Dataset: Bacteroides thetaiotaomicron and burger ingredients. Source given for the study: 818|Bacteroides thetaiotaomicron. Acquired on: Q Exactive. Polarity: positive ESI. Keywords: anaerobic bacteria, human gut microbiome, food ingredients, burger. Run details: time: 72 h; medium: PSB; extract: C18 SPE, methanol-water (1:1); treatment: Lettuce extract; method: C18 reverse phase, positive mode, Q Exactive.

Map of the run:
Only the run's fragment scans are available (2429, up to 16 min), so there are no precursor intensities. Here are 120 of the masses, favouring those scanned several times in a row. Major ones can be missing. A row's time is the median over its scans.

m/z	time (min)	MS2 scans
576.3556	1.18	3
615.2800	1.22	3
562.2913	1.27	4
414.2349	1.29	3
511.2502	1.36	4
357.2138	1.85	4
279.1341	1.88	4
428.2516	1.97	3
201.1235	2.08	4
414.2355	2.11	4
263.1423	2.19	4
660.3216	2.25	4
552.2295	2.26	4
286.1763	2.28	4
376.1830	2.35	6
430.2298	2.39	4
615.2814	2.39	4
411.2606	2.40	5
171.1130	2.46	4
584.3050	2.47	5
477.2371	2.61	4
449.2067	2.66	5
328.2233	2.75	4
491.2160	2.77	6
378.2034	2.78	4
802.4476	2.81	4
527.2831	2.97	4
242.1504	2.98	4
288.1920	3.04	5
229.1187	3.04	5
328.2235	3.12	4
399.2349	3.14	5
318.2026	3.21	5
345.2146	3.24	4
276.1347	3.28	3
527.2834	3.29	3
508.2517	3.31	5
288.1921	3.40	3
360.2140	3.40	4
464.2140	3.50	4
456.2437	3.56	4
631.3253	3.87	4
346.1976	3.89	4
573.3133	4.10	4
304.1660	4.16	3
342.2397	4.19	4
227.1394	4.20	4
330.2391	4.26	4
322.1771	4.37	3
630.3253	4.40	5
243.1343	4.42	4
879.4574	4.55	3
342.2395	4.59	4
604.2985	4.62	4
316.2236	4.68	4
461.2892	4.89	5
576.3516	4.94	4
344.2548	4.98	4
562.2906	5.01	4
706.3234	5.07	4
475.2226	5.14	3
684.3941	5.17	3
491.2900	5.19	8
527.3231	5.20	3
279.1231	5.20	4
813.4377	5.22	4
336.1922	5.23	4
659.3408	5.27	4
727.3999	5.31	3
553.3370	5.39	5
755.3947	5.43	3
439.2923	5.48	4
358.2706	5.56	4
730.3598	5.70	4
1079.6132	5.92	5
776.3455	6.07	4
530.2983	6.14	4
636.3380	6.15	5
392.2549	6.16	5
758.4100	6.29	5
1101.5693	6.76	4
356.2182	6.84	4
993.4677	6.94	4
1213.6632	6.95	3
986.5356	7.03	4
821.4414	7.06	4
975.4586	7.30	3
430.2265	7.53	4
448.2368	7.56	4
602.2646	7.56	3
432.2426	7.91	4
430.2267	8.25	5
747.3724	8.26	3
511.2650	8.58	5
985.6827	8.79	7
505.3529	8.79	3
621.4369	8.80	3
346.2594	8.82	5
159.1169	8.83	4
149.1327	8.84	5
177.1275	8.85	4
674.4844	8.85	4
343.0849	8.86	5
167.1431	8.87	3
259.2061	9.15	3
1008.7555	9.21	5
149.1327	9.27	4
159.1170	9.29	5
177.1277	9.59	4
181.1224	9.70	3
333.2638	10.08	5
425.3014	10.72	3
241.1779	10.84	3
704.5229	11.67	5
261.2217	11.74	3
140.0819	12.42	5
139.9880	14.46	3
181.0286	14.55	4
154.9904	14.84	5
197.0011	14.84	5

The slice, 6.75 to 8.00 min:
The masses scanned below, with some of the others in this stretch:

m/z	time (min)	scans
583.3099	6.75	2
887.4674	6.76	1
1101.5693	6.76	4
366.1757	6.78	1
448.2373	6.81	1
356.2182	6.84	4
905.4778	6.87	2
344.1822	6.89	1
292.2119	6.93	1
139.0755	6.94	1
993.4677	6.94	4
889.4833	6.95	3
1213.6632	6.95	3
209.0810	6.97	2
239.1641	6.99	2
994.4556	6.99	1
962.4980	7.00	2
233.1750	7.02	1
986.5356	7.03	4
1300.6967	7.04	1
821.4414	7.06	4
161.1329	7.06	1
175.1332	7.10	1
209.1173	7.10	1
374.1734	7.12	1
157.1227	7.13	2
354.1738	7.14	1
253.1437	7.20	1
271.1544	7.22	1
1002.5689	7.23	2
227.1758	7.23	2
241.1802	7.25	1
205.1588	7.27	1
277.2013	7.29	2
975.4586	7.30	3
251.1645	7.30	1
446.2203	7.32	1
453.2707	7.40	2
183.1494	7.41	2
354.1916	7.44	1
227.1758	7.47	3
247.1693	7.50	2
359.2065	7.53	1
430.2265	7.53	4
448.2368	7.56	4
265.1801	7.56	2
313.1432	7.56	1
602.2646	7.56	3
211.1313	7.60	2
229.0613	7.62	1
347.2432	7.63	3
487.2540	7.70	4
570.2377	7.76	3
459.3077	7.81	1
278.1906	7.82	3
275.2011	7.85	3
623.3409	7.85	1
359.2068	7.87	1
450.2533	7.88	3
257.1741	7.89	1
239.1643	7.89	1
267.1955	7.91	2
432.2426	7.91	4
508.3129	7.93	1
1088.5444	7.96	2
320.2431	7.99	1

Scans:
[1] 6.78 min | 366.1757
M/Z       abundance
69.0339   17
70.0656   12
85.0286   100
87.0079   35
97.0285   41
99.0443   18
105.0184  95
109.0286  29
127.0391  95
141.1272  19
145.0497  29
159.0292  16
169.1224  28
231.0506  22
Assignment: Ion C15H28NO9+, likely [M+NH4]+ of C15H24O9; structure open.
Structure candidates for C15H24O9 [M+NH4]+, most likely first: CCC=CCCOC1OC(COC(=O)CC(=O)O)C(O)C(O)C1O 0.43; something else 0.57
Annotated peaks: 169.1224 = C10H17O2+; 159.0292 = C6H7O5+; 145.0497 = C6H9O4+; 141.1272 = C9H17O+; 127.0391 = C6H7O3+; 109.0286 = C6H5O2+; 105.0184 = C3H5O4+; 99.0443 = C5H7O2+; 97.0285 = C5H5O2+; 87.0079 = C3H3O3+; 85.0286 = C4H5O2+; 69.0339 = C4H5O+

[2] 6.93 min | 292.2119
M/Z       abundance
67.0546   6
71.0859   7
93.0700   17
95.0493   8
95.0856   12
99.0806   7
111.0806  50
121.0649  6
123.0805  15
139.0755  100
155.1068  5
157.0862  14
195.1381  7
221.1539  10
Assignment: Ion C14H30NO5+, likely [M+NH4]+ of C14H26O5; structure open.
Structure candidates for C14H26O5 [M+NH4]+, most likely first: CCCCCC(O)C1CC(O)C(CCCC(=O)O)O1 0.15; something else 0.85
Annotated peaks: 221.1539 = C14H21O2+; 195.1381 = C12H19O2+; 157.0862 = C8H13O3+; 155.1068 = C9H15O2+; 139.0755 = C8H11O2+; 123.0805 = C8H11O+; 121.0649 = C8H9O+; 111.0806 = C7H11O+; 99.0806 = C6H11O+; 95.0856 = C7H11+; 95.0493 = C6H7O+; 93.0700 = C7H9+; 71.0859 = C5H11+; 67.0546 = C5H7+

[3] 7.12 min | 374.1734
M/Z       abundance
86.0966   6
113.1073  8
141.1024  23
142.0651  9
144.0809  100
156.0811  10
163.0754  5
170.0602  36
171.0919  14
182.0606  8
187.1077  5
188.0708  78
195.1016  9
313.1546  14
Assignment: Ion C19H24N3O5+, likely [M+H]+ of C19H23N3O5; structure open.
Annotated peaks: 313.1546 = C18H21N2O3+ (loss of CH3NO2); 195.1016 = C11H15O3+; 188.0708 = C11H10NO2+; 187.1077 = C8H15N2O3+; 182.0606 = C12H8NO+; 171.0919 = C11H11N2+; 170.0602 = C11H8NO+; 163.0754 = C10H11O2+; 156.0811 = C11H10N+; 144.0809 = C10H10N+; 142.0651 = C10H8N+; 141.1024 = C7H13N2O+; 113.1073 = C6H13N2+; 86.0966 = C5H12N+

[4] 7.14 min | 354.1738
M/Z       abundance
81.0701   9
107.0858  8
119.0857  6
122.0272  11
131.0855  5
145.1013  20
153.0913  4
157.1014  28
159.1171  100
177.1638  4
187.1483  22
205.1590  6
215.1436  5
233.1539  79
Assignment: Ion formula C18H28NO4S+; adduct and structure open.
Annotated peaks: 233.1539 = C15H21O2+; 215.1436 = C15H19O+; 205.1590 = C14H21O+; 187.1483 = C14H19+; 177.1638 = C13H21+; 159.1171 = C12H15+; 157.1014 = C12H13+; 153.0913 = C9H13O2+; 145.1013 = C11H13+; 131.0855 = C10H11+; 122.0272 = C3H8NO2S+; 119.0857 = C9H11+; 107.0858 = C8H11+; 81.0701 = C6H9+

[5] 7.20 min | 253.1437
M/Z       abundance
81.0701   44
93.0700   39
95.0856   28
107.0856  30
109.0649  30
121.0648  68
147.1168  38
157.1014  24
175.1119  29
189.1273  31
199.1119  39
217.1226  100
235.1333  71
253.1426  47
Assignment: Ion formula C14H21O4+; adduct and structure open.
Annotated peaks: 253.1426 = precursor; 235.1333 = C14H19O3+ (loss of H2O); 217.1226 = C14H17O2+ (loss of 2 H2O); 199.1119 = C14H15O+ (loss of 3 H2O); 189.1273 = C13H17O+ (loss of CH2O2 + H2O); 175.1119 = C12H15O+ (loss of C2H6O3); 157.1014 = C12H13+; 147.1168 = C11H15+; 121.0648 = C8H9O+; 109.0649 = C7H9O+; 107.0856 = C8H11+; 95.0856 = C7H11+; 93.0700 = C7H9+; 81.0701 = C6H9+

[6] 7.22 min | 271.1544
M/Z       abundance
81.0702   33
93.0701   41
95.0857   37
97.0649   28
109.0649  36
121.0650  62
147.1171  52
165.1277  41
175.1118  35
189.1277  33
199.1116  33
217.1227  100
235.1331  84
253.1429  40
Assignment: Ion formula C14H23O5+; adduct and structure open.
Annotated peaks: 253.1429 = C14H21O4+ (loss of H2O); 235.1331 = C14H19O3+ (loss of 2 H2O); 217.1227 = C14H17O2+ (loss of 3 H2O); 199.1116 = C14H15O+; 189.1277 = C13H17O+; 175.1118 = C12H15O+; 165.1277 = C11H17O+; 147.1171 = C11H15+; 121.0650 = C8H9O+; 109.0649 = C7H9O+; 97.0649 = C6H9O+; 95.0857 = C7H11+; 93.0701 = C7H9+; 81.0702 = C6H9+

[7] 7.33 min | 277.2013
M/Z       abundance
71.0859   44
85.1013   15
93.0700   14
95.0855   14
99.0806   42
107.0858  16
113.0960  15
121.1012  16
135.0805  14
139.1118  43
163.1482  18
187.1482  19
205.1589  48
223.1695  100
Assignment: Ion C14H29O5+, likely [M+H]+ of C14H28O5; structure open.
Annotated peaks: 223.1695 = C14H23O2+ (loss of 3 H2O); 205.1589 = C14H21O+; 187.1482 = C14H19+; 163.1482 = C12H19+; 139.1118 = C9H15O+; 135.0805 = C9H11O+; 121.1012 = C9H13+; 113.0960 = C7H13O+; 107.0858 = C8H11+; 99.0806 = C6H11O+; 95.0855 = C7H11+; 93.0700 = C7H9+; 85.1013 = C6H13+; 71.0859 = C5H11+

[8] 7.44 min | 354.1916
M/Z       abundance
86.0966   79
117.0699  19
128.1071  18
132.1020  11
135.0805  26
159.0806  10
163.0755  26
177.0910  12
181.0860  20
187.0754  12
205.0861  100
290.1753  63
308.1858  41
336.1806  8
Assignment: Ion C18H28NO6+, likely [M+H]+ of C18H27NO6; structure open. Class: Carboxylic acids and derivatives.
Structure candidates for C18H27NO6 [M+H]+, most likely first: CCC(C)C(NC(=O)CC1CCC(=O)C1CC=CCC(=O)O)C(=O)O 0.47; something else 0.53
Annotated peaks: 336.1806 = C18H26NO5+ (loss of H2O); 308.1858 = C17H26NO4+ (loss of CH2O2); 290.1753 = C17H24NO3+ (loss of CH2O2 + H2O); 205.0861 = C12H13O3+; 187.0754 = C12H11O2+; 181.0860 = C10H13O3+; 177.0910 = C11H13O2+; 163.0755 = C10H11O2+; 159.0806 = C11H11O+; 135.0805 = C9H11O+; 132.1020 = C6H14NO2+; 128.1071 = C7H14NO+; 117.0699 = C9H9+; 86.0966 = C5H12N+

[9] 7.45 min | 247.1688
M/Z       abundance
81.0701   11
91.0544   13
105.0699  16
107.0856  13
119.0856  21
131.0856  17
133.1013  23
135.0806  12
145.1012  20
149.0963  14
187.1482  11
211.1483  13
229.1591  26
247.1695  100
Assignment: Ion formula C16H23O2+; adduct and structure open.
Annotated peaks: 247.1695 = precursor; 229.1591 = C16H21O+ (loss of H2O); 211.1483 = C16H19+ (loss of 2 H2O); 187.1482 = C14H19+ (loss of C2H4O2); 149.0963 = C10H13O+ (loss of C6H10O); 145.1012 = C11H13+; 135.0806 = C9H11O+; 133.1013 = C10H13+; 131.0856 = C10H11+; 119.0856 = C9H11+; 107.0856 = C8H11+; 105.0699 = C8H9+; 91.0544 = C7H7+; 81.0701 = C6H9+

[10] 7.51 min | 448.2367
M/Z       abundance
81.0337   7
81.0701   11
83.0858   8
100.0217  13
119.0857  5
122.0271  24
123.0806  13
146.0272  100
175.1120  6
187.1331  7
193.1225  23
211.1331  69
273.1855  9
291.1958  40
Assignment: Ion C21H38NO7S+, likely [M+H]+ of C21H37NO7S; structure open.
Annotated peaks: 291.1958 = C18H27O3+; 273.1855 = C18H25O2+; 211.1331 = C12H19O3+; 193.1225 = C12H17O2+; 187.1331 = C10H19O3+; 175.1120 = C12H15O+; 146.0272 = C5H8NO2S+; 123.0806 = C8H11O+; 122.0271 = C3H8NO2S+; 119.0857 = C9H11+; 100.0217 = C4H6NS+; 83.0858 = C6H11+; 81.0701 = C6H9+; 81.0337 = C5H5O+

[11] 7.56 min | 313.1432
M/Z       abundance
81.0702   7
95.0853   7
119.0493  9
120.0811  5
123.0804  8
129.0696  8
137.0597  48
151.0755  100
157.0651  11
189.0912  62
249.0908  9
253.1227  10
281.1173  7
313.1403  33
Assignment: Ion formula C19H21O4+; adduct and structure open.
Annotated peaks: 313.1403 = precursor; 281.1173 = C18H17O3+ (loss of CH4O); 253.1227 = C17H17O2+ (loss of C2H4O2); 249.0908 = C17H13O2+; 189.0912 = C12H13O2+; 157.0651 = C11H9O+; 151.0755 = C9H11O2+; 137.0597 = C8H9O2+; 129.0696 = C10H9+; 123.0804 = C8H11O+; 119.0493 = C8H7O+; 95.0853 = C7H11+; 81.0702 = C6H9+

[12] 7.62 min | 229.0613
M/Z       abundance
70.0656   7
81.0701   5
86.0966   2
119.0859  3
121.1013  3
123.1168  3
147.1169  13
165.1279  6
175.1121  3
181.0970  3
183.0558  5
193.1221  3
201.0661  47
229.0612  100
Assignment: Ion C12H9N2O3+, likely [M+H]+ of C12H8N2O3; structure open.
Structure candidates for C12H8N2O3 [M+H]+, most likely first: 1-hydroxy-9H-pyrido[3,4-b]indole-3-carboxylic acid, O=C(O)c1cc2c([nH]c3ccccc32)c(O)n1 0.18; 4-oxo-1,5-dihydropyrido[3,2-b]indole-2-carboxylic acid, O=C(O)c1cc(=O)c2[nH]c3ccccc3c2[nH]1 0.04; 6-hydroxy-9H-pyrido[3,4-b]indole-3-carboxylic acid, O=C(O)c1cc2c(cn1)[nH]c1ccc(O)cc12 0.03; 8-hydroxy-9H-pyrido[3,4-b]indole-3-carboxylic acid, O=C(O)c1cc2c(cn1)[nH]c1c(O)cccc12 0.03; something else 0.72
Annotated peaks: 229.0612 = precursor; 201.0661 = C11H9N2O2+ (loss of CO); 183.0558 = C11H7N2O+ (loss of CH2O2)

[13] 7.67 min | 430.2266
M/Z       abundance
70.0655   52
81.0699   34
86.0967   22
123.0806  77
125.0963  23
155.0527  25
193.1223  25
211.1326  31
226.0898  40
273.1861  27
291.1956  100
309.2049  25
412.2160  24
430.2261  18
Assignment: Ion formula probably C21H36NO6S+. This scan alone may not settle the call.
Annotated peaks: 430.2261 = precursor; 412.2160 = C21H34NO5S+ (loss of H2O); 291.1956 = C18H27O3+; 273.1861 = C18H25O2+; 226.0898 = C11H16NO2S+; 211.1326 = C12H19O3+; 193.1223 = C12H17O2+; 155.0527 = C8H11OS+; 125.0963 = C8H13O+; 123.0806 = C8H11O+; 86.0967 = C5H12N+; 81.0699 = C6H9+; 70.0655 = C4H8N+

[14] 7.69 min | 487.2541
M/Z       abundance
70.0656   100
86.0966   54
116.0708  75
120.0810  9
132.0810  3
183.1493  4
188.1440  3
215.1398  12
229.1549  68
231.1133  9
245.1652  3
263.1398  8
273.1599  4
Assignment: Ion formula probably C25H35N4O6+.
Structure candidates for C25H34N4O6 [M+H]+, most likely first: CC(C)CC(NC(=O)C(Cc1ccccc1)NC(=O)C1CCC(=O)N1)C(=O)N1CCCC1C(=O)O (in silico) 0.14; something else 0.86
Annotated peaks: 273.1599 = C16H21N2O2+; 263.1398 = C14H19N2O3+; 231.1133 = C13H15N2O2+; 229.1549 = C11H21N2O3+; 215.1398 = C10H19N2O3+; 183.1493 = C10H19N2O+; 120.0810 = C8H10N+; 116.0708 = C5H10NO2+; 86.0966 = C5H12N+; 70.0656 = C4H8N+

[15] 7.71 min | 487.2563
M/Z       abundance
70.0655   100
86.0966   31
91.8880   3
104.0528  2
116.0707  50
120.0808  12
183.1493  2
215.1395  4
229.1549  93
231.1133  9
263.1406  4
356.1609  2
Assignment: Ion formula probably C25H35N4O6+.
Structure candidates for C25H34N4O6 [M+H]+, most likely first: CC(C)CC(NC(=O)C(Cc1ccccc1)NC(=O)C1CCC(=O)N1)C(=O)N1CCCC1C(=O)O (in silico) 0.14; something else 0.86
Annotated peaks: 231.1133 = C13H15N2O2+; 229.1549 = C11H21N2O3+; 120.0808 = C8H10N+; 116.0707 = C5H10NO2+; 86.0966 = C5H12N+; 70.0655 = C4H8N+

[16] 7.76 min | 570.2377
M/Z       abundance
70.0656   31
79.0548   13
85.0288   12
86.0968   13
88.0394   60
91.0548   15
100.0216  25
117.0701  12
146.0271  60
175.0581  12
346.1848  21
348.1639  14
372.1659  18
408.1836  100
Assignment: Precursor loses C6H10O5 to 408.1836. Tentative formulas, best first: C27H40NO10S+ 0.64. Assuming C27H40NO10S+: fragment formulas: 408.1836 C21H30NO5S+, 372.1659 C17H26NO8+, 348.1639 C19H26NO3S+, 346.1848 C20H28NO2S+, 175.0581 C11H11S+, 117.0701 C9H9+, 91.0548 C7H7+, 85.0288 C4H5O2+, 79.0548 C6H7+.

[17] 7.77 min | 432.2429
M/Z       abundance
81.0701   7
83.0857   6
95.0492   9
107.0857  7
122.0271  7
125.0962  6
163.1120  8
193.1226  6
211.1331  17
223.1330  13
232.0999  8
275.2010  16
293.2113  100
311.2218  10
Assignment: Ion formula probably C21H38NO6S+.
Annotated peaks: 311.2218 = C18H31O4+; 293.2113 = C18H29O3+; 275.2010 = C18H27O2+; 232.0999 = C10H18NO3S+; 223.1330 = C13H19O3+; 211.1331 = C12H19O3+; 193.1226 = C12H17O2+; 163.1120 = C11H15O+; 125.0962 = C8H13O+; 122.0271 = C3H8NO2S+; 107.0857 = C8H11+; 95.0492 = C6H7O+; 83.0857 = C6H11+; 81.0701 = C6H9+

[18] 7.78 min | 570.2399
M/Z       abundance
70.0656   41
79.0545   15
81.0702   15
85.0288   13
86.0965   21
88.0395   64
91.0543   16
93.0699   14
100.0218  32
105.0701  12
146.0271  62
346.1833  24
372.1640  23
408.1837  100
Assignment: Small ions: 105.0701 C8H9+, 93.0699 C7H9+, 91.0543 C7H7+, 88.0395 C3H6NO2+, 86.0965 C5H12N+, 85.0288 C4H5O2+, 81.0702 C6H9+, 79.0545 C6H7+, 70.0656 C4H8N+. Commonly read as 91.0543 (benzyl or tropylium), 70.0656 (proline immonium), though other structures fit.

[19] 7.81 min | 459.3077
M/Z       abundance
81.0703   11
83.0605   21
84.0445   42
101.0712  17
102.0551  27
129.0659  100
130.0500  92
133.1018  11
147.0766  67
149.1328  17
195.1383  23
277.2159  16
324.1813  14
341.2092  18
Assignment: Ion C23H43N2O7+, likely [M+H]+ of C23H42N2O7; structure open. Class: Carboxylic acids and derivatives.
Annotated peaks: 277.2159 = C18H29O2+; 195.1383 = C12H19O2+; 149.1328 = C11H17+; 147.0766 = C5H11N2O3+; 133.1018 = C10H13+; 130.0500 = C5H8NO3+; 129.0659 = C5H9N2O2+; 102.0551 = C4H8NO2+; 101.0712 = C4H9N2O+; 84.0445 = C4H6NO+; 83.0605 = C4H7N2+; 81.0703 = C6H9+

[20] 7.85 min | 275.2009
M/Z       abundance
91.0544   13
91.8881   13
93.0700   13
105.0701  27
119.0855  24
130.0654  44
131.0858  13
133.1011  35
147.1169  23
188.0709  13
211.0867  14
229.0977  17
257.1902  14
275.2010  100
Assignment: Ion formula C18H27O2+; adduct and structure open. Class: Fatty Acyls.
Annotated peaks: 275.2010 = precursor; 257.1902 = C18H25O+ (loss of H2O); 147.1169 = C11H15+; 133.1011 = C10H13+; 131.0858 = C10H11+; 119.0855 = C9H11+; 105.0701 = C8H9+; 93.0700 = C7H9+; 91.0544 = C7H7+

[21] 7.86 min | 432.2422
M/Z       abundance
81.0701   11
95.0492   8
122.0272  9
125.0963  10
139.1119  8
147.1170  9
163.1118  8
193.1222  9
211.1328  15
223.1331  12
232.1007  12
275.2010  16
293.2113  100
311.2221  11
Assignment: Ion C21H38NO6S+, likely [M+H]+ of C21H37NO6S; structure open.
Annotated peaks: 311.2221 = C18H31O4+; 293.2113 = C18H29O3+; 275.2010 = C18H27O2+; 232.1007 = C10H18NO3S+; 223.1331 = C13H19O3+; 211.1328 = C12H19O3+; 193.1222 = C12H17O2+; 163.1118 = C11H15O+; 147.1170 = C11H15+; 139.1119 = C9H15O+; 125.0963 = C8H13O+; 122.0272 = C3H8NO2S+; 95.0492 = C6H7O+; 81.0701 = C6H9+

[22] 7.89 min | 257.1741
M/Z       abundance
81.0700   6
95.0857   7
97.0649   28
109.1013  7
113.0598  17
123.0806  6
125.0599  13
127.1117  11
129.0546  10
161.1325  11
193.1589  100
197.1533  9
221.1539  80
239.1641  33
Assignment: Ion formula C14H25O4+; adduct and structure open.
Annotated peaks: 239.1641 = C14H23O3+ (loss of H2O); 221.1539 = C14H21O2+ (loss of 2 H2O); 197.1533 = C12H21O2+ (loss of C2H4O2); 193.1589 = C13H21O+ (loss of CH2O2 + H2O); 161.1325 = C12H17+; 129.0546 = C6H9O3+; 127.1117 = C8H15O+; 125.0599 = C7H9O2+; 123.0806 = C8H11O+; 113.0598 = C6H9O2+; 109.1013 = C8H13+; 97.0649 = C6H9O+; 95.0857 = C7H11+; 81.0700 = C6H9+

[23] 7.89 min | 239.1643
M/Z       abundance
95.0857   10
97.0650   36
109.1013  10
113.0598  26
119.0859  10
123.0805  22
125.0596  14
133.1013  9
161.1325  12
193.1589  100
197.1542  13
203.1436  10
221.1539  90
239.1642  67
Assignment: Ion formula C14H23O3+; adduct and structure open.
Annotated peaks: 239.1642 = precursor; 221.1539 = C14H21O2+ (loss of H2O); 203.1436 = C14H19O+ (loss of 2 H2O); 197.1542 = C12H21O2+ (loss of C2H2O); 193.1589 = C13H21O+ (loss of CH2O2); 161.1325 = C12H17+ (loss of C2H6O3); 133.1013 = C10H13+; 125.0596 = C7H9O2+; 123.0805 = C8H11O+; 119.0859 = C9H11+; 113.0598 = C6H9O2+; 109.1013 = C8H13+; 97.0650 = C6H9O+; 95.0857 = C7H11+

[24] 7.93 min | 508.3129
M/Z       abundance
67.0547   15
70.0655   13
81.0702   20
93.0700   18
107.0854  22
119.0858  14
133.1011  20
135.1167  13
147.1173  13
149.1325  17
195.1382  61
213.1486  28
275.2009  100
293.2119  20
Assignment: Ion C24H46NO10+, likely [M+NH4]+ of C24H42O10; structure open.
Annotated peaks: 275.2009 = C18H27O2+; 213.1486 = C12H21O3+; 195.1382 = C12H19O2+; 149.1325 = C11H17+; 147.1173 = C11H15+; 135.1167 = C10H15+; 133.1011 = C10H13+; 119.0858 = C9H11+; 107.0854 = C8H11+; 93.0700 = C7H9+; 81.0702 = C6H9+; 67.0547 = C5H7+

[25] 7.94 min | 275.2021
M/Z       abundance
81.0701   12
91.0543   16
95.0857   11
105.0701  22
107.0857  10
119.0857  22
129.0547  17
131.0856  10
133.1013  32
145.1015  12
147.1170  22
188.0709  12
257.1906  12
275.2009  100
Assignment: Ion formula probably C18H27O2+.
Annotated peaks: 275.2009 = precursor; 257.1906 = C18H25O+ (loss of H2O); 147.1170 = C11H15+; 145.1015 = C11H13+; 133.1013 = C10H13+; 131.0856 = C10H11+; 119.0857 = C9H11+; 107.0857 = C8H11+; 105.0701 = C8H9+; 95.0857 = C7H11+; 91.0543 = C7H7+; 81.0701 = C6H9+

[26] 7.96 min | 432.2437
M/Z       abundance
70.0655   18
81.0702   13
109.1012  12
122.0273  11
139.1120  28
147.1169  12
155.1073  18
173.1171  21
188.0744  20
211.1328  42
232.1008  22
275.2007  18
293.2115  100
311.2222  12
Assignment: Ion C21H38NO6S+, likely [M+H]+ of C21H37NO6S; structure open.
Annotated peaks: 311.2222 = C18H31O4+; 293.2115 = C18H29O3+; 275.2007 = C18H27O2+; 232.1008 = C10H18NO3S+; 211.1328 = C12H19O3+; 188.0744 = C8H14NO2S+; 173.1171 = C9H17O3+; 155.1073 = C9H15O2+; 147.1169 = C11H15+; 139.1120 = C9H15O+; 122.0273 = C3H8NO2S+; 109.1012 = C8H13+; 81.0702 = C6H9+; 70.0655 = C4H8N+

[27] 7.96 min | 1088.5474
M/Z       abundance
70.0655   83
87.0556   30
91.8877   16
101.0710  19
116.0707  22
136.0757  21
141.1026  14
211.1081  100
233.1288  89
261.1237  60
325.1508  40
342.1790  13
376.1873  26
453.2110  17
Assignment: Ion formula probably C53H74N11O14+.
Annotated peaks: 261.1237 = C14H17N2O3+; 233.1288 = C13H17N2O2+; 211.1081 = C10H15N2O3+; 141.1026 = C7H13N2O+; 136.0757 = C8H10NO+; 116.0707 = C5H10NO2+; 101.0710 = C4H9N2O+; 87.0556 = C3H7N2O+; 70.0655 = C4H8N+

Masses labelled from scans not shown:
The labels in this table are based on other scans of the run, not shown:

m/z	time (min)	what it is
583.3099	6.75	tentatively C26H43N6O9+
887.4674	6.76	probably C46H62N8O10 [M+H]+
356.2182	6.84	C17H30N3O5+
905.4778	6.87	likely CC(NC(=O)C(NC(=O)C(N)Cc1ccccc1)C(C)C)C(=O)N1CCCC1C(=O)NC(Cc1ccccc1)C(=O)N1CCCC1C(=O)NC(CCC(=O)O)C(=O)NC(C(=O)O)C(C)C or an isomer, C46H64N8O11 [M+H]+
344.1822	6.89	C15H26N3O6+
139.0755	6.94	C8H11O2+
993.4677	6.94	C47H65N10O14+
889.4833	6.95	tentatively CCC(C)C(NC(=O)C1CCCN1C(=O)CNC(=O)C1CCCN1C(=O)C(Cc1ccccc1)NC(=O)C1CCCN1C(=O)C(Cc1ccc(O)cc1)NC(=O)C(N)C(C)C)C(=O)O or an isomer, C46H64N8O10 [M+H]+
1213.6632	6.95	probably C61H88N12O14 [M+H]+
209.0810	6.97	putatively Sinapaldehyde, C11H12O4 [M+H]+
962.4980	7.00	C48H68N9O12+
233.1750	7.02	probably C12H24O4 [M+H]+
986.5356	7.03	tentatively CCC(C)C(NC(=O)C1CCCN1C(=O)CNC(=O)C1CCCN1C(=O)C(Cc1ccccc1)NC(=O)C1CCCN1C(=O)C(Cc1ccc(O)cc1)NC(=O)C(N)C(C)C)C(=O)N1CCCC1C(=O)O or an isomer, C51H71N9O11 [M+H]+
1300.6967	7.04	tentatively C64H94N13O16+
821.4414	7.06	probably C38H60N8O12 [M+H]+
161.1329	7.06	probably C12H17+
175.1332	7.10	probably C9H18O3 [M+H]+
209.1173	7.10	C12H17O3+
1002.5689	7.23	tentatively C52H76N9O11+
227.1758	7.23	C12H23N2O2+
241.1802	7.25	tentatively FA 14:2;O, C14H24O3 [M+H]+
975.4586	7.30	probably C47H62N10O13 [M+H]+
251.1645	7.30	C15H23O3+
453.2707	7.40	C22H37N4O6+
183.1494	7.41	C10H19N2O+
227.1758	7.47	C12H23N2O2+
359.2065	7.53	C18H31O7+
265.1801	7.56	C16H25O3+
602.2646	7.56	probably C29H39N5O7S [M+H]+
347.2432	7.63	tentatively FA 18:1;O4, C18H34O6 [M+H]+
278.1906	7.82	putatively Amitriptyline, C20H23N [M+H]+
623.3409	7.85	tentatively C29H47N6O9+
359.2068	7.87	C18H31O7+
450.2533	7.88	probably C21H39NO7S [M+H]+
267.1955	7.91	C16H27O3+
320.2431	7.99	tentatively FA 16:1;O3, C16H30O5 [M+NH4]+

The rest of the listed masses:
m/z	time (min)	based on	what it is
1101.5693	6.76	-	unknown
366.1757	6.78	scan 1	probably C15H24O9 [M+NH4]+
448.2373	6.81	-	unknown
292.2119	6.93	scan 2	probably C14H26O5 [M+NH4]+
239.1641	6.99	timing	probably [M+H-2H2O]+ of the molecule that gives 292.2119 (C14H26O5)
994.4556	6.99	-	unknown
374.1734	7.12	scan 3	probably C19H23N3O5 [M+H]+
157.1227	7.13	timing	probably [M+H-H2O]+ of the molecule that gives 175.1332 (C9H18O3)
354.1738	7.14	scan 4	C18H28NO4S+
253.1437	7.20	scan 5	C14H21O4+
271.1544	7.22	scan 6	C14H23O5+
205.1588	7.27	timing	probably [M+H-2H2O]+ of the molecule that gives 241.1802 (tentatively FA 14:2;O)
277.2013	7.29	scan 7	probably C14H28O5 [M+H]+
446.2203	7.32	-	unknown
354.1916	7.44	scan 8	probably C18H27NO6 [M+H]+
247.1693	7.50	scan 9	C16H23O2+
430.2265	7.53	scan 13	tentatively C21H36NO6S+
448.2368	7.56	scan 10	probably C21H37NO7S [M+H]+
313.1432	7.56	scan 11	C19H21O4+
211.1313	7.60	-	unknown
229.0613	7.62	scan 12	probably C12H8N2O3 [M+H]+
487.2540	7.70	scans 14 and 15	tentatively C25H35N4O6+
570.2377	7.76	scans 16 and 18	unknown
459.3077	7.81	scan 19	probably C23H42N2O7 [M+H]+
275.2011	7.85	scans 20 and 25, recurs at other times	C18H27O2+ (perhaps background, or a peak's tail)
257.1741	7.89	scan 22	C14H25O4+
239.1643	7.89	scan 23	C14H23O3+
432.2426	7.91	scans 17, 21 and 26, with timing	probably [M+H-H2O]+ of the molecule that gives 450.2533 (C21H39NO7S)
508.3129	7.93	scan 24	probably C24H42O10 [M+NH4]+
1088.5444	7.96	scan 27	tentatively C53H74N11O14+

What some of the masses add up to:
- At 6.93 min, 2 masses probably come from one molecule, C14H26O5: 292.2119 [M+NH4]+ and 239.1641 [M+H-2H2O]+.
- At 7.10 min, 2 masses probably come from one molecule, C9H18O3: 175.1332 [M+H]+ and 157.1227 [M+H-H2O]+.
- At 7.25 min, 2 masses probably come from one molecule, tentatively FA 14:2;O (C14H24O3): 241.1802 [M+H]+ and 205.1588 [M+H-2H2O]+.
- At 7.88 min, 2 masses probably come from one molecule, C21H39NO7S: 450.2533 [M+H]+ and 432.2426 [M+H-H2O]+.